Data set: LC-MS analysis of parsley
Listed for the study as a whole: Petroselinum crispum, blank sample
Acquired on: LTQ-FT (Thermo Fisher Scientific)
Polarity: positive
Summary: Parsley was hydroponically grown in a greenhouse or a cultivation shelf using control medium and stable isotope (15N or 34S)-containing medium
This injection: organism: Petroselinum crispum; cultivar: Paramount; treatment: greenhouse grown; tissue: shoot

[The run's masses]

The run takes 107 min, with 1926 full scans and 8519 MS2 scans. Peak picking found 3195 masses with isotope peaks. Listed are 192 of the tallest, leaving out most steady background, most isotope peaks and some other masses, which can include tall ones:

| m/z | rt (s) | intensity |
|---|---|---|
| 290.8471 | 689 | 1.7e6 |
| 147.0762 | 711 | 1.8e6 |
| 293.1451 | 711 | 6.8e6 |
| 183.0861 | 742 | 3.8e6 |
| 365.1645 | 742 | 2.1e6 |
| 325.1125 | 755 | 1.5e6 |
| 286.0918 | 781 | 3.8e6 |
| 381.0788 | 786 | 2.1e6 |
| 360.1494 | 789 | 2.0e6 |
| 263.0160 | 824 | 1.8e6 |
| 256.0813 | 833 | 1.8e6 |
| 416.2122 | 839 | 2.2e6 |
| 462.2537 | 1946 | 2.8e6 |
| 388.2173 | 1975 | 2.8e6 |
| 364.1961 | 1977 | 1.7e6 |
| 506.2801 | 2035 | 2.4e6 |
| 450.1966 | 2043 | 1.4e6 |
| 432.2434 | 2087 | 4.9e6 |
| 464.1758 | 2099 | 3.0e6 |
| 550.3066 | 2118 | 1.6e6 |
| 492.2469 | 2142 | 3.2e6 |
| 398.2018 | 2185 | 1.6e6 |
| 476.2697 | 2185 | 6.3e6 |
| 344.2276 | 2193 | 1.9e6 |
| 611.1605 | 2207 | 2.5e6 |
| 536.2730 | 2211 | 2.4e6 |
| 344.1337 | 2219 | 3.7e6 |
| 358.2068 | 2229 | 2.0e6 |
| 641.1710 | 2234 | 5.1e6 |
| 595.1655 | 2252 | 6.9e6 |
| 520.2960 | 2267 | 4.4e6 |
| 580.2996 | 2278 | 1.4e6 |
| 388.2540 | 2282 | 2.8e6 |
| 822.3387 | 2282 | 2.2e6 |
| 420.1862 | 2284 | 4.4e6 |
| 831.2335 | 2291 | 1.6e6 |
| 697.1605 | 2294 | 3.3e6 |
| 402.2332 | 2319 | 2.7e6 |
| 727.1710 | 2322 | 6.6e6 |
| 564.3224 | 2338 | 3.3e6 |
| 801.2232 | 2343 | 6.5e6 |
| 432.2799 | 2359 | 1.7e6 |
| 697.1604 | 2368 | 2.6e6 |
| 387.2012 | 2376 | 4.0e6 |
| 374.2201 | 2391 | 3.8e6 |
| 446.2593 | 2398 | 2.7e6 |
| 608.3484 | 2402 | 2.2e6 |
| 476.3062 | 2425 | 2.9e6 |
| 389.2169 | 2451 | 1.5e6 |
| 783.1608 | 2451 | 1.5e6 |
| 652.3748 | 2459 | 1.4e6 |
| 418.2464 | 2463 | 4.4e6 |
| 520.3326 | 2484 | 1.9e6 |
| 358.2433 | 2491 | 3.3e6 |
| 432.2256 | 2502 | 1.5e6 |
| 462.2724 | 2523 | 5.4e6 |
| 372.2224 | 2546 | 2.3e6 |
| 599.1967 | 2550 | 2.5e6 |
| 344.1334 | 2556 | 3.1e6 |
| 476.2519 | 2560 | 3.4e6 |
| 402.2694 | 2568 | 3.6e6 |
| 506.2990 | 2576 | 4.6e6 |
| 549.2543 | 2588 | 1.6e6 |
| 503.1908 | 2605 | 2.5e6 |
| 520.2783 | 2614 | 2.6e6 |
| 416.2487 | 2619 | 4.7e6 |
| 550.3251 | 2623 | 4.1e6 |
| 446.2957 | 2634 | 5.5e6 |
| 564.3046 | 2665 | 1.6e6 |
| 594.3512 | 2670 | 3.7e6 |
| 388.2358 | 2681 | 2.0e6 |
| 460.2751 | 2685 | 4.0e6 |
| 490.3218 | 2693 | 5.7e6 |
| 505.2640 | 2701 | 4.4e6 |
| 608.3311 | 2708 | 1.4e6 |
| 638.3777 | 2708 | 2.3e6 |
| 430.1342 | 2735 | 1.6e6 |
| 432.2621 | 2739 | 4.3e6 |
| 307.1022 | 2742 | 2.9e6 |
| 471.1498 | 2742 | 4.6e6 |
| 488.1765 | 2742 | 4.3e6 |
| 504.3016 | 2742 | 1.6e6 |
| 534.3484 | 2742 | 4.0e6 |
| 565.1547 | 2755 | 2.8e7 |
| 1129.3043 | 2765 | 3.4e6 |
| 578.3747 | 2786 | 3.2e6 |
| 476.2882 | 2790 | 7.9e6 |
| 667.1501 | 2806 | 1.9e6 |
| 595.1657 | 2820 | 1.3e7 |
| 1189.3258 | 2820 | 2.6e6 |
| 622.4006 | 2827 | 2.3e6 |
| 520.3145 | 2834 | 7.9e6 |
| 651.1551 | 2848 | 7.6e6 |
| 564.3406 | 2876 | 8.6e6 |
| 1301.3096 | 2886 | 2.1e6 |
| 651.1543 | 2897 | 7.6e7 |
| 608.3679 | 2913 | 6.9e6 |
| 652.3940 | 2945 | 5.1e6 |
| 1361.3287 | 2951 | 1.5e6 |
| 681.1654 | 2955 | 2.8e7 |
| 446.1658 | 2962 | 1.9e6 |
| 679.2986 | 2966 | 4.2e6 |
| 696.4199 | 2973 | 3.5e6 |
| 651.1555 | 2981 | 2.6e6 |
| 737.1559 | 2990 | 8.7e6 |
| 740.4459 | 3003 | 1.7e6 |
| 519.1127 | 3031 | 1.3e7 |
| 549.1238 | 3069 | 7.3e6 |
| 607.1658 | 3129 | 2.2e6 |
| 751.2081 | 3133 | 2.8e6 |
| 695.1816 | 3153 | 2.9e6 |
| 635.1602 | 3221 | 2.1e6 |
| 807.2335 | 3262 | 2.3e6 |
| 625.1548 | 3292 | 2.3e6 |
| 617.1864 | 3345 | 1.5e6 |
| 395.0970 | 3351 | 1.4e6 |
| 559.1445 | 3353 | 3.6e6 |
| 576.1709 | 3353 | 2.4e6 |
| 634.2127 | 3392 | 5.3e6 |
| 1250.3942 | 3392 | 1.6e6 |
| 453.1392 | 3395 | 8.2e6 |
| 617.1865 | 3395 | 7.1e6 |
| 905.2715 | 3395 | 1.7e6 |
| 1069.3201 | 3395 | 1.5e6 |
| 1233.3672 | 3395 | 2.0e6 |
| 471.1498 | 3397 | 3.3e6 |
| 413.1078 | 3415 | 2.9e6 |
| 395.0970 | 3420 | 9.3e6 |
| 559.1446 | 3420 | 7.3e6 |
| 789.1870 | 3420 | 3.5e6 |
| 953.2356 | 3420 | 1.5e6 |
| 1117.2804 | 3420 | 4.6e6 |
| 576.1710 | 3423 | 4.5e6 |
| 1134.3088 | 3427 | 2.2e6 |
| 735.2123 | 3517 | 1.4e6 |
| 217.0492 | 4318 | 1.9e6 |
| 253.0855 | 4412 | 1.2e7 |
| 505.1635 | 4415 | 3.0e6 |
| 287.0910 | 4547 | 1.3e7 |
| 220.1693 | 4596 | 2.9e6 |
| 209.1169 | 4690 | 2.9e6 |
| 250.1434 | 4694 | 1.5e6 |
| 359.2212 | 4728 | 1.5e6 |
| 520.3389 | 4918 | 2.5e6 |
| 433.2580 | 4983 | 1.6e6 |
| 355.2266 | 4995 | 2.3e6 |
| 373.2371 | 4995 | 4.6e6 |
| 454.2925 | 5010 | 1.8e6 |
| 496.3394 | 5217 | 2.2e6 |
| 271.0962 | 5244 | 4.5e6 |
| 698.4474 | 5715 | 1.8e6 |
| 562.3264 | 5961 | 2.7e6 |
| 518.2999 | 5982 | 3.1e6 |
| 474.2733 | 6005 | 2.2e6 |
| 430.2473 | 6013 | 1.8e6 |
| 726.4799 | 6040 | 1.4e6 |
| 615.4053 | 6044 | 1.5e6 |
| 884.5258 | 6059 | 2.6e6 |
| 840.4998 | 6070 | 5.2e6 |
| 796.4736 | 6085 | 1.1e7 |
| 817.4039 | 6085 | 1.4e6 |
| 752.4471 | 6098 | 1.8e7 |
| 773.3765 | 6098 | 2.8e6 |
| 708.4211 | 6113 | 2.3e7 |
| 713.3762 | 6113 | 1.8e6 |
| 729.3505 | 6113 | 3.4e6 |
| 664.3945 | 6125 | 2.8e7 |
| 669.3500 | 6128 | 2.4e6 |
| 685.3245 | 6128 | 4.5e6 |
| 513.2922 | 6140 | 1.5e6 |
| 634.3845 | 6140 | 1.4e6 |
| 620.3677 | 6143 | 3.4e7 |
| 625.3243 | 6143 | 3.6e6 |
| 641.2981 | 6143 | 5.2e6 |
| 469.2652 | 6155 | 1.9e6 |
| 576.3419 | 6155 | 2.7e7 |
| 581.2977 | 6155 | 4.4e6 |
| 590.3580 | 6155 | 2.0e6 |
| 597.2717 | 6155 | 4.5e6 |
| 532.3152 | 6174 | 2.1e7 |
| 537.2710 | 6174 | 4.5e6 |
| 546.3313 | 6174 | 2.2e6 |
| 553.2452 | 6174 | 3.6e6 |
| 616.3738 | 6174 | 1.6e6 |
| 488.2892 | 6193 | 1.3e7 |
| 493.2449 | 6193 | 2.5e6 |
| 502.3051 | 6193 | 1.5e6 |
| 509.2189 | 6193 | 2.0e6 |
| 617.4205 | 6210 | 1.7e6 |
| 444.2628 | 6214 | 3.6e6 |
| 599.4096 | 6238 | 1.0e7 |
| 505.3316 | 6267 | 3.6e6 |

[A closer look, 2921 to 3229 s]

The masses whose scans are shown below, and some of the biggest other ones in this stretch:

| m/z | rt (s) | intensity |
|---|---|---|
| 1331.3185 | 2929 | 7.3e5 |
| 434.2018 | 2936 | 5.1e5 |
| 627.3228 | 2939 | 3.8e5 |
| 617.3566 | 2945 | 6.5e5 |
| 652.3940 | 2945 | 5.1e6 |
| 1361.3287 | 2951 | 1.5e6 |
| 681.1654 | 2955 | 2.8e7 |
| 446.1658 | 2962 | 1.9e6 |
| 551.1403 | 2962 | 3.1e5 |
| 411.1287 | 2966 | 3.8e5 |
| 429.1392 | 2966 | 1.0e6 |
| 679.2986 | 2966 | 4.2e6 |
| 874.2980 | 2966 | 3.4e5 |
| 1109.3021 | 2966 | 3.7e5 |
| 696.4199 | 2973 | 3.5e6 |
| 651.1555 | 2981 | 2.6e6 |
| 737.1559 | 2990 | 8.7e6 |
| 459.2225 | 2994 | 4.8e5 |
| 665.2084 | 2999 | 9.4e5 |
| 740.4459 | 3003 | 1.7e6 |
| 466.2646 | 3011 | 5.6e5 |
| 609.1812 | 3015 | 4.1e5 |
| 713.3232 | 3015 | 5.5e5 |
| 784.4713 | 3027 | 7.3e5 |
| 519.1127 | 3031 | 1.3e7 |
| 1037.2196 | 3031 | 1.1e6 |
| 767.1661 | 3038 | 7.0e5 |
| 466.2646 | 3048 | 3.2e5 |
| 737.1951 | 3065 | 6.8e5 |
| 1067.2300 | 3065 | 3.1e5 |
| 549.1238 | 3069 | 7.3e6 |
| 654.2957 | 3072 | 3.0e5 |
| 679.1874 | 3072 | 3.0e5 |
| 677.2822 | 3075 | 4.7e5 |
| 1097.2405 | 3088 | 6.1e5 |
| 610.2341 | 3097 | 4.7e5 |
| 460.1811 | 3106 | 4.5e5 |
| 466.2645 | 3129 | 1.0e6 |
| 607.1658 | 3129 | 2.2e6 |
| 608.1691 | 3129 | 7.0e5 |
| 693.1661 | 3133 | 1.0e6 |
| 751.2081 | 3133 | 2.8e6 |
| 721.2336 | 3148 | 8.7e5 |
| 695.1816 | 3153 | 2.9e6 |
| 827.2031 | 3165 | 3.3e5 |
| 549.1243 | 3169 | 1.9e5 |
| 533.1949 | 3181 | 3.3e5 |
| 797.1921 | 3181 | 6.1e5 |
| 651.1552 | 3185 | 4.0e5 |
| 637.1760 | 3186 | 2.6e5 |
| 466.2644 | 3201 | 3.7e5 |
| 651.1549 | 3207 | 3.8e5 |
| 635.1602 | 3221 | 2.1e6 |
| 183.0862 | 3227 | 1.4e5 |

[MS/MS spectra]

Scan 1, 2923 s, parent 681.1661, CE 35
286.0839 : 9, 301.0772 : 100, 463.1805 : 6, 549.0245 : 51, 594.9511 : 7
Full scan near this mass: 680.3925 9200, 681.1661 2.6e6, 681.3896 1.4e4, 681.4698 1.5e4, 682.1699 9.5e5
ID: Best ion formula, uncertain: C30H33O18+. Confidence 0.70.
Fragment ions: m/z 301.0772 C9H17O11+
Ranked candidates for C30H32O18 [M+H]+: 0.22 Chrysoeriol 7-O-(6''-malonyl-apiosyl-glucoside), COc1cc(-c2cc(=O)c3c(O)cc(OC4OC(COC(=O)CC(=O)O)C(O)C(O)C4OC4OCC(O)(CO)C4O)cc3o2)ccc1O; 0.04 COC(=O)C1OC(OC2C(Oc3cc(O)c4c(=O)cc(-c5ccc(OC)c(O)c5)oc4c3)OC(C(=O)OC)C(O)C2O)C(O)C(O)C1O; 0.74 other

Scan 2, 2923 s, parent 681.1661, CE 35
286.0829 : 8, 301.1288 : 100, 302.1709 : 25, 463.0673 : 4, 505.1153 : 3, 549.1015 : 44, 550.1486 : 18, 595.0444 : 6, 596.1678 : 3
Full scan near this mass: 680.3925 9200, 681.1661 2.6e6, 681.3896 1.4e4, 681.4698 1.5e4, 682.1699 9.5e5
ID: Best ion formula, uncertain: C30H33O18+. A better scan would help confirm this. Confidence 0.80.
Fragment ions: m/z 550.1486 C29H26O11+•; m/z 549.1015 C28H21O12+; m/z 301.1288 C14H21O7+
Ranked candidates for C30H32O18 [M+H]+: 0.11 Chrysoeriol 7-O-(6''-malonyl-apiosyl-glucoside), COc1cc(-c2cc(=O)c3c(O)cc(OC4OC(COC(=O)CC(=O)O)C(O)C(O)C4OC4OCC(O)(CO)C4O)cc3o2)ccc1O; 0.03 COC(=O)C1OC(OC2C(Oc3cc(O)c4c(=O)cc(-c5ccc(OC)c(O)c5)oc4c3)OC(C(=O)OC)C(O)C2O)C(O)C(O)C1O; 0.86 other

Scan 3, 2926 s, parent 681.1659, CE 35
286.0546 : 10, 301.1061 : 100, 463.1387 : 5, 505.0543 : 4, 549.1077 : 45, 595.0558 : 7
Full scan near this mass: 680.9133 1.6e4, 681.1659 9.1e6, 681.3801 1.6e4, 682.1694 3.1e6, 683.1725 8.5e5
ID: Best ion formula, uncertain: C30H33O18+. A better scan would help confirm this. Confidence 0.80.
Fragment ions: m/z 595.0558 C24H19O18+; m/z 549.1077 C21H25O17+; m/z 463.1387 C26H23O8+; m/z 301.1061 C17H17O5+
Ranked candidates for C30H32O18 [M+H]+: 0.11 Chrysoeriol 7-O-(6''-malonyl-apiosyl-glucoside), COc1cc(-c2cc(=O)c3c(O)cc(OC4OC(COC(=O)CC(=O)O)C(O)C(O)C4OC4OCC(O)(CO)C4O)cc3o2)ccc1O; 0.03 COC(=O)C1OC(OC2C(Oc3cc(O)c4c(=O)cc(-c5ccc(OC)c(O)c5)oc4c3)OC(C(=O)OC)C(O)C2O)C(O)C(O)C1O; 0.86 other

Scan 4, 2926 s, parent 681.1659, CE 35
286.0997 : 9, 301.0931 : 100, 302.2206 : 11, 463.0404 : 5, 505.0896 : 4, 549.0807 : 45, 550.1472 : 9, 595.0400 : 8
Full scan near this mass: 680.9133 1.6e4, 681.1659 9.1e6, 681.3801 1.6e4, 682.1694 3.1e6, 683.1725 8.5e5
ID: Best ion formula, uncertain: C30H33O18+. A better scan would help confirm this. Confidence 0.80.
Fragment ions: m/z 301.0931 C13H17O8+
Ranked candidates for C30H32O18 [M+H]+: 0.11 Chrysoeriol 7-O-(6''-malonyl-apiosyl-glucoside), COc1cc(-c2cc(=O)c3c(O)cc(OC4OC(COC(=O)CC(=O)O)C(O)C(O)C4OC4OCC(O)(CO)C4O)cc3o2)ccc1O; 0.03 COC(=O)C1OC(OC2C(Oc3cc(O)c4c(=O)cc(-c5ccc(OC)c(O)c5)oc4c3)OC(C(=O)OC)C(O)C2O)C(O)C(O)C1O; 0.86 other

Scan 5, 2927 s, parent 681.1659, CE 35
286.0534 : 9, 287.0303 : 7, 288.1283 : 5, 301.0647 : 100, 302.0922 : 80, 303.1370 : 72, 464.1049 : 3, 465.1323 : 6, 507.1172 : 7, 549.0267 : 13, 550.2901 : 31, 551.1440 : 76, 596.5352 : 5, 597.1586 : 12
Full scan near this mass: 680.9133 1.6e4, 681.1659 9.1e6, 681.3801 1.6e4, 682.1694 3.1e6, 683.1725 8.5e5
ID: Best ion formula, uncertain: C30H33O18+.

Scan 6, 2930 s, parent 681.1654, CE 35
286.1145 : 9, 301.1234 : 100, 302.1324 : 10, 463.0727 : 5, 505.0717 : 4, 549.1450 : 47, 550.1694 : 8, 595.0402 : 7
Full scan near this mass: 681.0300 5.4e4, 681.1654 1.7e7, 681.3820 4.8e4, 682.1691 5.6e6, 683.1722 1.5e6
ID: Best ion formula, uncertain: C30H33O18+. A better scan would help confirm this. Confidence 0.80.
Fragment ions: m/z 549.1450 C22H29O16+; m/z 463.0727 C17H19O15+; m/z 301.1234 C21H17O2+
Ranked candidates for C30H32O18 [M+H]+: 0.11 Chrysoeriol 7-O-(6''-malonyl-apiosyl-glucoside), COc1cc(-c2cc(=O)c3c(O)cc(OC4OC(COC(=O)CC(=O)O)C(O)C(O)C4OC4OCC(O)(CO)C4O)cc3o2)ccc1O; 0.03 COC(=O)C1OC(OC2C(Oc3cc(O)c4c(=O)cc(-c5ccc(OC)c(O)c5)oc4c3)OC(C(=O)OC)C(O)C2O)C(O)C(O)C1O; 0.86 other

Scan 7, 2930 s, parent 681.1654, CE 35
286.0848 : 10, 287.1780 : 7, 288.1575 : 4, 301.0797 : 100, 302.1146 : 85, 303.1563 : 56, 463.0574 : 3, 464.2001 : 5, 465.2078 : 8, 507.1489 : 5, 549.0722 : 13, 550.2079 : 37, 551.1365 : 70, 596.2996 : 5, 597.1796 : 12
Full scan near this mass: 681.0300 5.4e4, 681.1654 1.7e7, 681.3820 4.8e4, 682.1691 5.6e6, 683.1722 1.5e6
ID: Best ion formula, uncertain: C30H33O18+. A better scan would help confirm this.

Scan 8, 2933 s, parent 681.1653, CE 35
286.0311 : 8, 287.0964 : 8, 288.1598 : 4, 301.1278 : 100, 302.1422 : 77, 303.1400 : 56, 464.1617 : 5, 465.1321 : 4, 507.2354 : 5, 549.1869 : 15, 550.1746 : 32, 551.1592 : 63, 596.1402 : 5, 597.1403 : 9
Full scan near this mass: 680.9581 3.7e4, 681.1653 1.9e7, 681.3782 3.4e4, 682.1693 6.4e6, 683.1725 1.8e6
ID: Best ion formula, uncertain: C30H33O18+. A better scan would help confirm this.

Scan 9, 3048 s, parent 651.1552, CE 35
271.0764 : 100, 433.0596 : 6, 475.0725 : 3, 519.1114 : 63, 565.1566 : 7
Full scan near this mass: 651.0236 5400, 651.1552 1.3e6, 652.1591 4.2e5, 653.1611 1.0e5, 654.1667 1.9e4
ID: Best formula C29H30O17 as [M+H]+; not identified further.
Fragment ions: m/z 565.1566 C26H29O14+; m/z 519.1114 C24H23O13+; m/z 433.0596 C16H17O14+; m/z 271.0764 C19H11O2+

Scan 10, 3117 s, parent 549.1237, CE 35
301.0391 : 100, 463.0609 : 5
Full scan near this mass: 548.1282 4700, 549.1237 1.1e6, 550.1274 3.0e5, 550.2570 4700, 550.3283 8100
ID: Best ion formula, uncertain: C25H25O14+. A better scan would help confirm this. Confidence 0.74.
Fragment ions: m/z 301.0391 C8H13O12+
Ranked candidates: 0.11 Peonidin 3-(6''-malonyl-glucoside), COc1cc(-c2[o+]c3cc(O)cc(O)c3cc2OC2OC(COC(=O)CC(=O)O)C(O)C(O)C2O)ccc1O as [M]+; 0.04 Chrysoeriol 7-O-(6''-malonyl-glucoside), COc1cc(-c2cc(=O)c3c(O)cc(OC4OC(COC(=O)CC(=O)O)C(O)C(O)C4O)cc3o2)ccc1O as [M+H]+; 0.03 COc1c(OC2OC(COC(=O)CC(=O)O)C(O)C(O)C2O)cc2oc(-c3ccc(O)cc3)cc(=O)c2c1O as [M+H]+; 0.03 COc1c(OC2OC(COC(=O)CC(=O)O)C(O)C(O)C2O)cc2occ(-c3ccc(O)cc3)c(=O)c2c1O as [M+H]+; 0.03 Luteolin 4'-methyl ether 7-(6''-malonylglucoside), COc1ccc(-c2cc(=O)c3c(O)cc(OC4OC(COC(=O)CC(=O)O)C(O)C(O)C4O)cc3o2)cc1O as [M+H]+; 0.76 other

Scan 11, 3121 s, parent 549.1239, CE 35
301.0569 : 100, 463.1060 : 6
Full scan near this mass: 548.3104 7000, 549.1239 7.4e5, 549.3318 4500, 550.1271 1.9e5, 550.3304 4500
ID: Best ion formula, uncertain: C25H25O14+. A better scan would help confirm this.

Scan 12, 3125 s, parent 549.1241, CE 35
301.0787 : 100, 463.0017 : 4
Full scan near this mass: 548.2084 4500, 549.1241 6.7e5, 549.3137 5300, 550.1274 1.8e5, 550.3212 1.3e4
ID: Best ion formula, uncertain: C25H25O14+. A better scan would help confirm this.

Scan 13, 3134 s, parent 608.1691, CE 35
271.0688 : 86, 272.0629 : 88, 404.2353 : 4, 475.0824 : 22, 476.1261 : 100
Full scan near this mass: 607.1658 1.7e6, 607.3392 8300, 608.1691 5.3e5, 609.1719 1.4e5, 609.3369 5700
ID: Best ion formula, uncertain: C28H31O15+. The selected precursor is its M+1 isotope peak.

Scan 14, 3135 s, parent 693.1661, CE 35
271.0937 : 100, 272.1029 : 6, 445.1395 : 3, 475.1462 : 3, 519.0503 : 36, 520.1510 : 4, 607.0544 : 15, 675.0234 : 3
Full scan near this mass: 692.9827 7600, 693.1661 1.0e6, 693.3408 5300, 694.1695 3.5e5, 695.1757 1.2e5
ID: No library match. Formula candidates: C39H28F3N2O5S+, score 0.36.

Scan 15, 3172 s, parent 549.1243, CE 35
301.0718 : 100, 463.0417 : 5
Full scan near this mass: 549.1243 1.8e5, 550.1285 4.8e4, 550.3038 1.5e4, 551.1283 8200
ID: [M+H]+ of C25H24O14; a weak lead is Chrysoeriol 7-O-(6''-malonyl-glucoside), COc1cc(-c2cc(=O)c3c(O)cc(OC4OC(COC(=O)CC(=O)O)C(O)C(O)C4O)cc3o2)ccc1O or something close to it. Confidence 0.62.
Fragment ions: m/z 301.0718 C16H13O6+
Ranked candidates: 0.18 Chrysoeriol 7-O-(6''-malonyl-glucoside), COc1cc(-c2cc(=O)c3c(O)cc(OC4OC(COC(=O)CC(=O)O)C(O)C(O)C4O)cc3o2)ccc1O as [M+H]+; 0.11 Peonidin 3-(6''-malonyl-glucoside), COc1cc(-c2[o+]c3cc(O)cc(O)c3cc2OC2OC(COC(=O)CC(=O)O)C(O)C(O)C2O)ccc1O as [M]+; 0.04 Luteolin 4'-methyl ether 7-(6''-malonylglucoside), COc1ccc(-c2cc(=O)c3c(O)cc(OC4OC(COC(=O)CC(=O)O)C(O)C(O)C4O)cc3o2)cc1O as [M+H]+; 0.04 COc1c(OC2OC(COC(=O)CC(=O)O)C(O)C(O)C2O)cc2oc(-c3ccc(O)cc3)cc(=O)c2c1O as [M+H]+; 0.63 other

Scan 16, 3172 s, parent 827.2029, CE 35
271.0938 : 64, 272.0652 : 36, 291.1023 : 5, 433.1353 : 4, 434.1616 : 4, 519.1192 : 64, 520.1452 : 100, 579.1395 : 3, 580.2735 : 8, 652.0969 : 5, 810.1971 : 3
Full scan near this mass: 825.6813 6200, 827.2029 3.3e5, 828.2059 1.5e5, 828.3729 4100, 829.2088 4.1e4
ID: Best ion formula, uncertain: C39H39O20+.

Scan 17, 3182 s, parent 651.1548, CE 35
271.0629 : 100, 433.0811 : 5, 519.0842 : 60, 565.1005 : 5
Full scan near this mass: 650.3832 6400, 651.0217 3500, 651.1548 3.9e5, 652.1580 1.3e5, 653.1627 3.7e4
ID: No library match. Formula candidates: C21H37N2O17P2+, score 0.11.

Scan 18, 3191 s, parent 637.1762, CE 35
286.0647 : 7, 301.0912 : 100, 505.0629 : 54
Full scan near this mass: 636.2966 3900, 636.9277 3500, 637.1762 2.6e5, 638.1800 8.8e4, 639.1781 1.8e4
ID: Best ion formula, uncertain: C29H33O16+. A better scan would help confirm this. Confidence 0.87.
Fragment ions: m/z 505.0629 C22H17O14+; m/z 301.0912 C13H17O8+

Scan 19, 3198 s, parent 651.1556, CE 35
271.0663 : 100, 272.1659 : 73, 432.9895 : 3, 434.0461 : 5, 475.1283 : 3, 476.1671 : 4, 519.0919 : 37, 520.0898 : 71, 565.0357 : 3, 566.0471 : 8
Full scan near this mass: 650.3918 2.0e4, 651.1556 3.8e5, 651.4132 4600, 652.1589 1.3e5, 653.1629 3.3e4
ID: Ion formula C29H31O17+; adduct and structure open. A better scan would help confirm this.

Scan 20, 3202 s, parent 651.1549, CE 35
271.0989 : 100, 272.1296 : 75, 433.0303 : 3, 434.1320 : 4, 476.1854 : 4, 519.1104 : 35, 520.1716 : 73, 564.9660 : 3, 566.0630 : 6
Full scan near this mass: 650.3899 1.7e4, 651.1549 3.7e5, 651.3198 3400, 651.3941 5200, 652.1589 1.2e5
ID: Ion formula C29H31O17+; adduct and structure open. A better scan would help confirm this. Much of the strong signal is not assigned to this ion.

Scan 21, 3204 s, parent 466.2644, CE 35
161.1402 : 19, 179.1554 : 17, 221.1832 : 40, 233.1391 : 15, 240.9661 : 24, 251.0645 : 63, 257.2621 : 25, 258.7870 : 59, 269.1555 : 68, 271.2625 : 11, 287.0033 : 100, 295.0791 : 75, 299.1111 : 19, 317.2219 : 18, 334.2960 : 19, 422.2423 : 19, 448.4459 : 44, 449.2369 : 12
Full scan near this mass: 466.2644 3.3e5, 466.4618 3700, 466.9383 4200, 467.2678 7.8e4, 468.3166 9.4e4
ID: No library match. No confident formula. Mass differences fit NH3 to 449.2369.

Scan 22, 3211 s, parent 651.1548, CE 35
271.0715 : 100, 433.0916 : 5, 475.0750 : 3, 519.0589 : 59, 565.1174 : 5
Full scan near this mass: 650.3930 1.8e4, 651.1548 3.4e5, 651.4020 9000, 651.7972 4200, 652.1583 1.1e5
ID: Ion formula C29H31O17+; adduct and structure open. A better scan would help confirm this. Much of the strong signal is not assigned to this ion.

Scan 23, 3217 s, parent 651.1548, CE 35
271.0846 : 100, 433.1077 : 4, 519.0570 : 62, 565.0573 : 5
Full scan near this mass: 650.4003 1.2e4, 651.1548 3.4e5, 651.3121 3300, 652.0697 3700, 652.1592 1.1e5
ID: Ion formula C29H31O17+; adduct and structure open. A better scan would help confirm this. Much of the strong signal is not assigned to this ion.

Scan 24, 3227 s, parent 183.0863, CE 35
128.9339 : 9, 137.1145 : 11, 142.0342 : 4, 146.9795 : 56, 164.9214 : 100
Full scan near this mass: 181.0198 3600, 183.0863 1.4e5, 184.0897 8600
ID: Best ion formula, uncertain: C6H15O6+. Much of the strong signal is not assigned to this ion.

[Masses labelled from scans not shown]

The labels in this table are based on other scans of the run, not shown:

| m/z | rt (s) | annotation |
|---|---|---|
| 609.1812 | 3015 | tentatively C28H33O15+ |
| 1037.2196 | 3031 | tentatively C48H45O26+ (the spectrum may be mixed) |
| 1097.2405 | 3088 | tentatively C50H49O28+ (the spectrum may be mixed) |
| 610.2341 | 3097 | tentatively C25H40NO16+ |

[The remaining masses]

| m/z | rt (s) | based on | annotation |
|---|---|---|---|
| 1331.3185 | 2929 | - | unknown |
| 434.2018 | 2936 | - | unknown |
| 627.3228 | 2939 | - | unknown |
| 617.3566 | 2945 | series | likely a PEG-type polymer or detergent, one of a series 44.026 Da apart in neutral mass |
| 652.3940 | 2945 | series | likely a PEG-type polymer or detergent, one of a series 44.026 Da apart in neutral mass |
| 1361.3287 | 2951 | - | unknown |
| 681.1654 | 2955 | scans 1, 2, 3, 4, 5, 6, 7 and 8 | tentatively C30H33O18+ |
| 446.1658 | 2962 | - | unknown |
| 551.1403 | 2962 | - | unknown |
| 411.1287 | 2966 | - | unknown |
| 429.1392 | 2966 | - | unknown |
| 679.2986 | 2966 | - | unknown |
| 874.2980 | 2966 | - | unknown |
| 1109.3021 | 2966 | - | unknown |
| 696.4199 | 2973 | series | likely a PEG-type polymer or detergent, one of a series 44.026 Da apart in neutral mass |
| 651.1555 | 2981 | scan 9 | probably C29H30O17 [M+H]+ |
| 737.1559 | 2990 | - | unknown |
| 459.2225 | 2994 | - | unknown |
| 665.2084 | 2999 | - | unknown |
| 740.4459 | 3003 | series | likely a PEG-type polymer or detergent, one of a series 44.026 Da apart in neutral mass |
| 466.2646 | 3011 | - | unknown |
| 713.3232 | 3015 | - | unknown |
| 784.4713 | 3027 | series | likely a PEG-type polymer or detergent, one of a series 44.026 Da apart in neutral mass |
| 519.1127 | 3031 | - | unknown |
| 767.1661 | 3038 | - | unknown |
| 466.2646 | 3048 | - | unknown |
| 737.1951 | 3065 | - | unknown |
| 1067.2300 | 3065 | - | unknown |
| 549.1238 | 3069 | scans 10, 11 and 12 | tentatively C25H25O14+ |
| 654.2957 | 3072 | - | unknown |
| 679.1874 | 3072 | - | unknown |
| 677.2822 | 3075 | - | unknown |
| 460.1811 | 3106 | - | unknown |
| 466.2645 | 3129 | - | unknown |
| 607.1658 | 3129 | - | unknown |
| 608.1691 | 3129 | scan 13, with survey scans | probably an isotope peak of 607.1658 |
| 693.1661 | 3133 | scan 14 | unknown |
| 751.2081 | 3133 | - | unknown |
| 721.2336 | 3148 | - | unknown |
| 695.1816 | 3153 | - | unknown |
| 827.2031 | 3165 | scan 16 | tentatively C39H39O20+ |
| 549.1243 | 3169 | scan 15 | tentatively Chrysoeriol 7-O-(6''-malonyl-glucoside) or an isomer, C25H24O14 [M+H]+ |
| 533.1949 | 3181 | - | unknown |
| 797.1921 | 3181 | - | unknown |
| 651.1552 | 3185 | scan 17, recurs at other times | unknown (perhaps background, or a peak's tail) |
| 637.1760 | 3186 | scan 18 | tentatively C29H33O16+ |
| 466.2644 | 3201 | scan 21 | unknown |
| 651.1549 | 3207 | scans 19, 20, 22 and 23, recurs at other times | probably C29H31O17+ (perhaps background, or a peak's tail) |
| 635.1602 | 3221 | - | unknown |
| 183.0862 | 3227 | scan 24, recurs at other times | tentatively C6H15O6+ (the spectrum may be mixed) (perhaps background, or a peak's tail) |